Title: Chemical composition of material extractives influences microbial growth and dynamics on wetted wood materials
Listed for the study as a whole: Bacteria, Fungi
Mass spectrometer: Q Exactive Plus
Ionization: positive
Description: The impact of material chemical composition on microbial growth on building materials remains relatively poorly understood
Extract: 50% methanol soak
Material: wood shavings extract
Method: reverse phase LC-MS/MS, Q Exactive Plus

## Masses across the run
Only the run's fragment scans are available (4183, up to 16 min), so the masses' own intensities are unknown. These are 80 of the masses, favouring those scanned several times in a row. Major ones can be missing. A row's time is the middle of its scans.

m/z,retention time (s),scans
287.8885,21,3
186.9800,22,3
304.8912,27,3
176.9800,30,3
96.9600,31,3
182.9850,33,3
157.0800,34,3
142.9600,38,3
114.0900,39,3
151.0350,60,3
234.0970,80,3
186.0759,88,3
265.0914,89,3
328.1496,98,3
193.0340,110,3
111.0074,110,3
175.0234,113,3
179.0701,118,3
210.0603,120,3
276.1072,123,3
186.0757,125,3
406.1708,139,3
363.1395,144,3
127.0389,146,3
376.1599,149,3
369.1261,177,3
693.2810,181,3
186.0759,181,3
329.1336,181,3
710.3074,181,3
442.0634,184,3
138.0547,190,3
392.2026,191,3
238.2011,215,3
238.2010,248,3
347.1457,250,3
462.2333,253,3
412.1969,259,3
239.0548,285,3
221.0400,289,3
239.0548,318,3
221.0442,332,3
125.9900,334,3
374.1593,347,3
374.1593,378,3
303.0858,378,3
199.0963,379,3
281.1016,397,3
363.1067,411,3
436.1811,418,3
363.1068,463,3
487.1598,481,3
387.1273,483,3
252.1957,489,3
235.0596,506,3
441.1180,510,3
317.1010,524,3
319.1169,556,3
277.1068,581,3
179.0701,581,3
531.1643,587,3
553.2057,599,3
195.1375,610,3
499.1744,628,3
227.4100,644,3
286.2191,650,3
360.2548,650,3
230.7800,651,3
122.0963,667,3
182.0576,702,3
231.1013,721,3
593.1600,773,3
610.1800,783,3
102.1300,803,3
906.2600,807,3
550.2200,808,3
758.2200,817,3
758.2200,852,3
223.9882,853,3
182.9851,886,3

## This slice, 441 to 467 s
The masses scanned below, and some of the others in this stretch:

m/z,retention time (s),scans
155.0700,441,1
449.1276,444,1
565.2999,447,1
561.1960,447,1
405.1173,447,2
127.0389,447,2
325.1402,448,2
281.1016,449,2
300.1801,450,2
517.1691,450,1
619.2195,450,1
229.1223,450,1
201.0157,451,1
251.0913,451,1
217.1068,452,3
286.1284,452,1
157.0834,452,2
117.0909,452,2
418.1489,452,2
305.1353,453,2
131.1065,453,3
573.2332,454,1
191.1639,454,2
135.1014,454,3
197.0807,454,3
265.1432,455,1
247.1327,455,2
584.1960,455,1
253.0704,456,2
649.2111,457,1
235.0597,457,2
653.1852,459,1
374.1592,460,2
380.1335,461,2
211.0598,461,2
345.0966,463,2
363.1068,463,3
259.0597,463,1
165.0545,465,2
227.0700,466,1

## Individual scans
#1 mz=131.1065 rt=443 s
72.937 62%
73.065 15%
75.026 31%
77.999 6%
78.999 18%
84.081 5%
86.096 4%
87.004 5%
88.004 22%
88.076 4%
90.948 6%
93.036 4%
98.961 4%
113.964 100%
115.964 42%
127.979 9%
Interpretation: Likely formula C7H14O2 ([M+H]+, ion C7H15O2+). Some main peaks are unassigned, so the spectrum may be mixed.

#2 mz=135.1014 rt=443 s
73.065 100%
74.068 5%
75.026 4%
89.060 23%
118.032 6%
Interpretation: [M+H]+ of C6H14O3, probably 2-(2-Ethoxyethoxy)ethanol, CCOCCOCCO. Confidence 0.80. Class: Organooxygen compounds.
Candidates for C6H14O3 [M+H]+, with the chance of each: 2-(2-Ethoxyethoxy)ethanol, CCOCCOCCO, p=0.80; other, p=0.20
Fragment ions: 73.065 C4H9O+ (C2H6O2 lost); 89.060 C4H9O2+ (C2H6O lost)

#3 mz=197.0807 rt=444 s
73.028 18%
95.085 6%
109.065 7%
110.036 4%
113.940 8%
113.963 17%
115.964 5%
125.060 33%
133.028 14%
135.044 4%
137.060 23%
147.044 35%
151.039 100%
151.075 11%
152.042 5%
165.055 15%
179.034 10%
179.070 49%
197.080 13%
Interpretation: Tentatively beta-Hydroxypropiovanillone, COc1cc(C(=O)CCO)ccc1O (C10H12O4, [M+H]+). Confidence 0.62.
Candidates for C10H12O4 [M+H]+, with the chance of each: beta-Hydroxypropiovanillone, COc1cc(C(=O)CCO)ccc1O, p=0.62; 2,4'-dihydroxy-3'-methoxypropiophenone, COc1cc(C(=O)C(C)O)ccc1O, p=0.03; other, p=0.35
Fragment ions: 73.028 C3H5O2+ (C7H8O2 lost); 95.085 C7H11+ (C3H2O4 lost); 109.065 C7H9O+ (C3H4O3 lost); 125.060 C7H9O2+ (C3H4O2 lost); 133.028 C8H5O2+; 135.044 C8H7O2+ (C2H6O2 lost); 137.060 C8H9O2+ (C2H4O2 lost); 147.044 C9H7O2+; 151.039 C8H7O3+ (C2H6O lost); 151.075 C9H11O2+ (CH2O2 lost); 165.055 C9H9O3+ (CH4O lost); 179.070 C10H11O3+ (H2O lost); 197.080 precursor

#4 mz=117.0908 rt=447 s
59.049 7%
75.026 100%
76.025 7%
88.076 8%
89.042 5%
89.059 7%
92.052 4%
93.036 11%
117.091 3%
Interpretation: Best ion formula, uncertain: C6H13O2+. A better scan would help confirm this. Some main peaks are unassigned, so the spectrum may be mixed.

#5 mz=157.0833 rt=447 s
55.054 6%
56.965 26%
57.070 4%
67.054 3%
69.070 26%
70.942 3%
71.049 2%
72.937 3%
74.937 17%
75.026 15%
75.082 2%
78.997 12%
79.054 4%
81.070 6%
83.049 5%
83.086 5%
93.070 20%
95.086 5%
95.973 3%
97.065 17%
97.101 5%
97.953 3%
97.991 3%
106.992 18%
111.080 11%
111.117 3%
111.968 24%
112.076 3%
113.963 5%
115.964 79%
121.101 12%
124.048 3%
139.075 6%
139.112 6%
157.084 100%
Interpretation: Best ion formula, uncertain: C6H14NaO3+. Another ion of the same compound would help confirm this. Some main peaks are unassigned, so the spectrum may be mixed.

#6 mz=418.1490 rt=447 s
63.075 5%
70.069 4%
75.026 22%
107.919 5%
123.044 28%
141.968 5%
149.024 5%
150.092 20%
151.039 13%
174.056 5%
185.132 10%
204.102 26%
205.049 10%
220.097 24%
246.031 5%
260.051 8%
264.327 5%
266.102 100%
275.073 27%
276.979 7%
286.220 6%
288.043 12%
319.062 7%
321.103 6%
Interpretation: Likely formula C21H23NO8 ([M+H]+, ion C21H24NO8+). Confidence 0.88. Class: Flavonoids. A better scan would help confirm this.
Candidates for C21H23NO8 [M+H]+, with the chance of each: O=C(O)C1CCCN1Cc1c(O)cc(O)c2c1OC(c1ccc(O)c(O)c1)C(O)C2 (in silico), p=0.14; other, p=0.86
Fragment ions: 123.044 C7H7O2+; 149.024 C8H5O3+; 150.092 C9H12NO+; 151.039 C8H7O3+; 174.056 C10H8NO2+; 185.132 C14H17+; 204.102 C12H14NO2+; 205.049 C11H9O4+; 220.097 C12H14NO3+ (C9H10O5 lost); 266.102 C13H16NO5+ (C8H8O3 lost); 275.073 C18H11O3+; 319.062 C19H11O5+

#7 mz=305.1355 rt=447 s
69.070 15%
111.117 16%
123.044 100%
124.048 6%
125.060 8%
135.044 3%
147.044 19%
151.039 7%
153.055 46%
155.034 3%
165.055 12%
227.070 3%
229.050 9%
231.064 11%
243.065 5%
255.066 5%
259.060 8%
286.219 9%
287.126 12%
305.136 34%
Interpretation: Best ion formula, uncertain: C15H22NaO5+. A better scan would help confirm this. Confidence 0.64.
Fragment ions: 69.070 C5H9+; 111.117 C8H15+ (C7H7NaO5 lost); 123.044 C7H7O2+ (C8H15NaO3 lost); 125.060 C7H9O2+ (C8H13NaO3 lost); 147.044 C9H7O2+; 151.039 C8H7O3+ (C7H15NaO2 lost); 153.055 C8H9O3+ (C7H13NaO2 lost); 165.055 C9H9O3+ (C6H13NaO2 lost); 231.064 C11H12NaO4+ (C4H10O lost); 287.126 C15H20NaO4+ (H2O lost); 305.136 precursor

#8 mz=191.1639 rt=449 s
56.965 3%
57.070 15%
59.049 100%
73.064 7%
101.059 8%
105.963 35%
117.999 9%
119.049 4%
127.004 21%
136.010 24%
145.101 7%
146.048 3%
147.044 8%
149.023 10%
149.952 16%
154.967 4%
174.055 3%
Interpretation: Likely formula C10H22O3 ([M+H]+, ion C10H23O3+). Confidence 0.88. Class: Organooxygen compounds.
Candidates for C10H22O3 [M+H]+, with the chance of each: 1-(1-butoxypropan-2-yloxy)propan-2-ol, CCCCOCC(C)OCC(C)O, p=0.20; 2-(2-butoxypropoxy)propan-1-ol, CCCCOC(C)COC(C)CO, p=0.04; other, p=0.76
Fragment ions: 57.070 C4H9+ (C6H14O3 lost); 59.049 C3H7O+ (C7H16O2 lost); 73.064 C4H9O+ (C6H14O2 lost); 101.059 C5H9O2+

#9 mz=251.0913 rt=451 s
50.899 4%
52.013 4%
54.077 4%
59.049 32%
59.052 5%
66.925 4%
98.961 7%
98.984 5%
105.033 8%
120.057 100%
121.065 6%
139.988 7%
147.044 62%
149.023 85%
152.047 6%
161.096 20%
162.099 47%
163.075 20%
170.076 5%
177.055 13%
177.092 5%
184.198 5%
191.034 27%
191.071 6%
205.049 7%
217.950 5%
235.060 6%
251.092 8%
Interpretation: Likely formula C13H14O5 ([M+H]+, ion C13H15O5+). Confidence 0.86.
Fragment ions: 59.049 C3H7O+ (C10H8O4 lost); 105.033 C7H5O+ (C6H10O4 lost); 121.065 C8H9O+ (C5H6O4 lost); 147.044 C9H7O2+ (C4H8O3 lost); 149.023 C8H5O3+ (C5H10O2 lost); 161.096 C11H13O+ (C2H2O4 lost); 163.075 C10H11O2+ (C3H4O3 lost); 177.055 C10H9O3+ (C3H6O2 lost); 177.092 C11H13O2+ (C2H2O3 lost); 191.034 C10H7O4+ (C3H8O lost); 191.071 C11H11O3+ (C2H4O2 lost); 205.049 C11H9O4+ (C2H6O lost); 235.060 C12H11O5+ (CH4 lost); 251.092 precursor

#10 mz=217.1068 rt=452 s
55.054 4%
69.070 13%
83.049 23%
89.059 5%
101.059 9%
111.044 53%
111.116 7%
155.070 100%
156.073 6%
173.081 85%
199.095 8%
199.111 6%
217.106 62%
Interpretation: The ion is C10H17O5+. Confidence 0.99.
Fragment ions: 55.054 C4H7+ (C6H10O5 lost); 69.070 C5H9+ (C5H8O5 lost); 83.049 C5H7O+ (C5H10O4 lost); 89.059 C4H9O2+ (C6H8O3 lost); 101.059 C5H9O2+ (C5H8O3 lost); 111.044 C6H7O2+ (C4H10O3 lost); 111.116 C8H15+ (C2H2O5 lost); 155.070 C8H11O3+ (C2H6O2 lost); 173.081 C8H13O4+ (C2H4O lost); 199.095 C10H15O4+ (H2O lost); 217.106 precursor

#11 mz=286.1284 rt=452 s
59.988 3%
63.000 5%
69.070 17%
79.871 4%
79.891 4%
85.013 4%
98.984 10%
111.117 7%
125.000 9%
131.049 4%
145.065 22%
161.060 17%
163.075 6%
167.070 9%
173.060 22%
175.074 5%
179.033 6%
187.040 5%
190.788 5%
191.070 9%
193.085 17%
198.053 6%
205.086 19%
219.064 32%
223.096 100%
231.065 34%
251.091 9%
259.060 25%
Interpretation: Best ion formula, uncertain: C13H20NO6+. Confidence 0.54.
Fragment ions: 69.070 C5H9+; 111.117 C8H15+ (C5H5NO6 lost); 131.049 C9H7O+; 145.065 C10H9O+; 161.060 C10H9O2+; 163.075 C10H11O2+ (C3H9NO4 lost); 167.070 C9H11O3+ (C4H9NO3 lost); 173.060 C11H9O2+; 175.074 C11H11O2+; 187.040 C11H7O3+; 191.070 C11H11O3+; 193.085 C11H13O3+ (C2H7NO3 lost); 205.086 C12H13O3+; 219.064 C12H11O4+; 223.096 C12H15O4+ (CH5NO2 lost); 251.091 C13H15O5+ (H2O + NH3 lost)

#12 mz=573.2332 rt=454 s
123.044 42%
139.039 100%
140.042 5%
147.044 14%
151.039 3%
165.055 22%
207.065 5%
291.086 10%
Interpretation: Best ion formula, uncertain: C30H37O11+. Confidence 0.51.
Fragment ions: 123.044 C7H7O2+; 139.039 C7H7O3+; 147.044 C9H7O2+; 165.055 C9H9O3+; 207.065 C11H11O4+; 291.086 C15H15O6+

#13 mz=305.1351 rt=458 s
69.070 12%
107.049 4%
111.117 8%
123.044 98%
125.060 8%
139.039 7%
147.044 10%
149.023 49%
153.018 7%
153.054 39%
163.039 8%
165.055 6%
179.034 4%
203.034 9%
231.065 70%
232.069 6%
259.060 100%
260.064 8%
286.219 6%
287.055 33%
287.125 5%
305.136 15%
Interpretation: The ion is C15H22NaO5+. Another ion of the same compound would help confirm this.

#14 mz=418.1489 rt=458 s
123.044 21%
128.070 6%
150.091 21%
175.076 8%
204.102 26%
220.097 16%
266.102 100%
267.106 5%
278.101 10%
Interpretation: Likely formula C21H23NO8 ([M+H]+, ion C21H24NO8+). Confidence 0.85. Class: Flavonoids.
Fragment ions: 123.044 C7H7O2+; 128.070 C6H10NO2+; 150.091 C9H12NO+; 175.076 C11H11O2+; 204.102 C12H14NO2+; 220.097 C12H14NO3+ (C9H10O5 lost); 266.102 C13H16NO5+ (C8H8O3 lost); 278.101 C14H16NO5+ (C7H8O3 lost)

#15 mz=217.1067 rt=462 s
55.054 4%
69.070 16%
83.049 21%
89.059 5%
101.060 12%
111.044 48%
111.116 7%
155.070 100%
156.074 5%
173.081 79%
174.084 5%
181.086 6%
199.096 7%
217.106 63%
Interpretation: The ion is C10H17O5+. Confidence 0.99.
Fragment ions: 55.054 C4H7+ (C6H10O5 lost); 69.070 C5H9+ (C5H8O5 lost); 83.049 C5H7O+ (C5H10O4 lost); 89.059 C4H9O2+ (C6H8O3 lost); 101.060 C5H9O2+ (C5H8O3 lost); 111.044 C6H7O2+ (C4H10O3 lost); 111.116 C8H15+ (C2H2O5 lost); 155.070 C8H11O3+ (C2H6O2 lost); 173.081 C8H13O4+ (C2H4O lost); 181.086 C10H13O3+ (2 H2O lost); 199.096 C10H15O4+ (H2O lost); 217.106 precursor

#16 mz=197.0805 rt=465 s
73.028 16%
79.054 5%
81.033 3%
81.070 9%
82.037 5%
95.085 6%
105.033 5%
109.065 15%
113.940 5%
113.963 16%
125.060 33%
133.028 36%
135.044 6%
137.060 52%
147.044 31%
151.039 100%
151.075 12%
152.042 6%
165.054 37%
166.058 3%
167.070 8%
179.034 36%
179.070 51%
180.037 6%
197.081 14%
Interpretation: The ion is C10H13O4+. Confidence 1.00.
Fragment ions: 73.028 C3H5O2+ (C7H8O2 lost); 79.054 C6H7+ (C4H6O4 lost); 81.070 C6H9+ (C4H4O4 lost); 95.085 C7H11+ (C3H2O4 lost); 105.033 C7H5O+ (C3H8O3 lost); 109.065 C7H9O+ (C3H4O3 lost); 125.060 C7H9O2+ (C3H4O2 lost); 133.028 C8H5O2+; 135.044 C8H7O2+ (C2H6O2 lost); 137.060 C8H9O2+ (C2H4O2 lost); 147.044 C9H7O2+; 151.039 C8H7O3+ (C2H6O lost); 151.075 C9H11O2+ (CH2O2 lost); 165.054 C9H9O3+ (CH4O lost); 167.070 C9H11O3+ (CH2O lost); 179.070 C10H11O3+ (H2O lost); 197.081 precursor

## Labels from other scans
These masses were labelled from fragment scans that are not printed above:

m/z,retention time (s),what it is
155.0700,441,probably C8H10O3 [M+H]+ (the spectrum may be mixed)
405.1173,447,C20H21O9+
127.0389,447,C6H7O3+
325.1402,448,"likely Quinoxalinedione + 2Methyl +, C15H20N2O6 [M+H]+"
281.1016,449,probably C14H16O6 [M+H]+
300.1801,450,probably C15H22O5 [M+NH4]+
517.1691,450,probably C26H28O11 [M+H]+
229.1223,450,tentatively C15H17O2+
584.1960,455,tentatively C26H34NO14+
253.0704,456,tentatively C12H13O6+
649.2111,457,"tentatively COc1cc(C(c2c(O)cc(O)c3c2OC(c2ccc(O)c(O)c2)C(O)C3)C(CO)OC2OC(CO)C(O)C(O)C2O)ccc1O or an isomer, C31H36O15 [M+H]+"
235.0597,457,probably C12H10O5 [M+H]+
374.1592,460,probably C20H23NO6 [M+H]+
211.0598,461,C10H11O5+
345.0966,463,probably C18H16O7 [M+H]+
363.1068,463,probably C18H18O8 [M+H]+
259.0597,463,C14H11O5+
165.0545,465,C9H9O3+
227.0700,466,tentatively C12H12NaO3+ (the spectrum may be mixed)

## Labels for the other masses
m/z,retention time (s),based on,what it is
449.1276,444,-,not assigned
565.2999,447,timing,probably [2M+H]+ of the molecule that gives 300.1801 (C15H22O5)
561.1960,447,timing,probably [2M+H]+ of the molecule that gives 281.1016 (C14H16O6)
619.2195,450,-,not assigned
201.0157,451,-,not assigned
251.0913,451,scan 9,probably C13H14O5 [M+H]+
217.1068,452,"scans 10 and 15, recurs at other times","C10H17O5+ (perhaps background, or a peak's tail)"
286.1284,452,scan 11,tentatively C13H20NO6+
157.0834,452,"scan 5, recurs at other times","tentatively C6H14NaO3+ (the spectrum may be mixed) (perhaps background, or a peak's tail)"
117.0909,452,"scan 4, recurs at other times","tentatively C6H13O2+ (the spectrum may be mixed) (perhaps background, or a peak's tail)"
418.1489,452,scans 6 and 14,probably C21H23NO8 [M+H]+
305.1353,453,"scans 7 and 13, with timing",probably [M+Na]+ of the molecule that gives 300.1801 (C15H22O5)
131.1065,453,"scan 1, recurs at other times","probably C7H14O2 [M+H]+ (the spectrum may be mixed) (perhaps background, or a peak's tail)"
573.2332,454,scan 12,tentatively C30H37O11+
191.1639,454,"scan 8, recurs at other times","probably C10H22O3 [M+H]+ (perhaps background, or a peak's tail)"
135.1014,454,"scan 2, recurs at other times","likely 2-(2-Ethoxyethoxy)ethanol, C6H14O3 [M+H]+, usually a lab contaminant (perhaps background, or a peak's tail)"
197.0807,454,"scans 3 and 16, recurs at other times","tentatively beta-Hydroxypropiovanillone, C10H12O4 [M+H]+ (perhaps background, or a peak's tail)"
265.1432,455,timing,probably [M+H-H2O]+ of the molecule that gives 300.1801 (C15H22O5)
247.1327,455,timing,probably [M+H-2H2O]+ of the molecule that gives 300.1801 (C15H22O5)
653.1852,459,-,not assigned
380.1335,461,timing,probably [M+NH4]+ of the molecule that gives 363.1068 (C18H18O8)

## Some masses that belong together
- At 449 s, 2 masses probably come from one molecule, C14H16O6: 281.1016 [M+H]+ and 561.1960 [2M+H]+.
- At 450 s, 5 masses probably come from one molecule, C15H22O5: 300.1801 [M+NH4]+, 305.1353 [M+Na]+, 265.1432 [M+H-H2O]+, 247.1327 [M+H-2H2O]+ and 565.2999 [2M+H]+.
- At 463 s, 2 masses probably come from one molecule, C18H18O8: 363.1068 [M+H]+ and 380.1335 [M+NH4]+.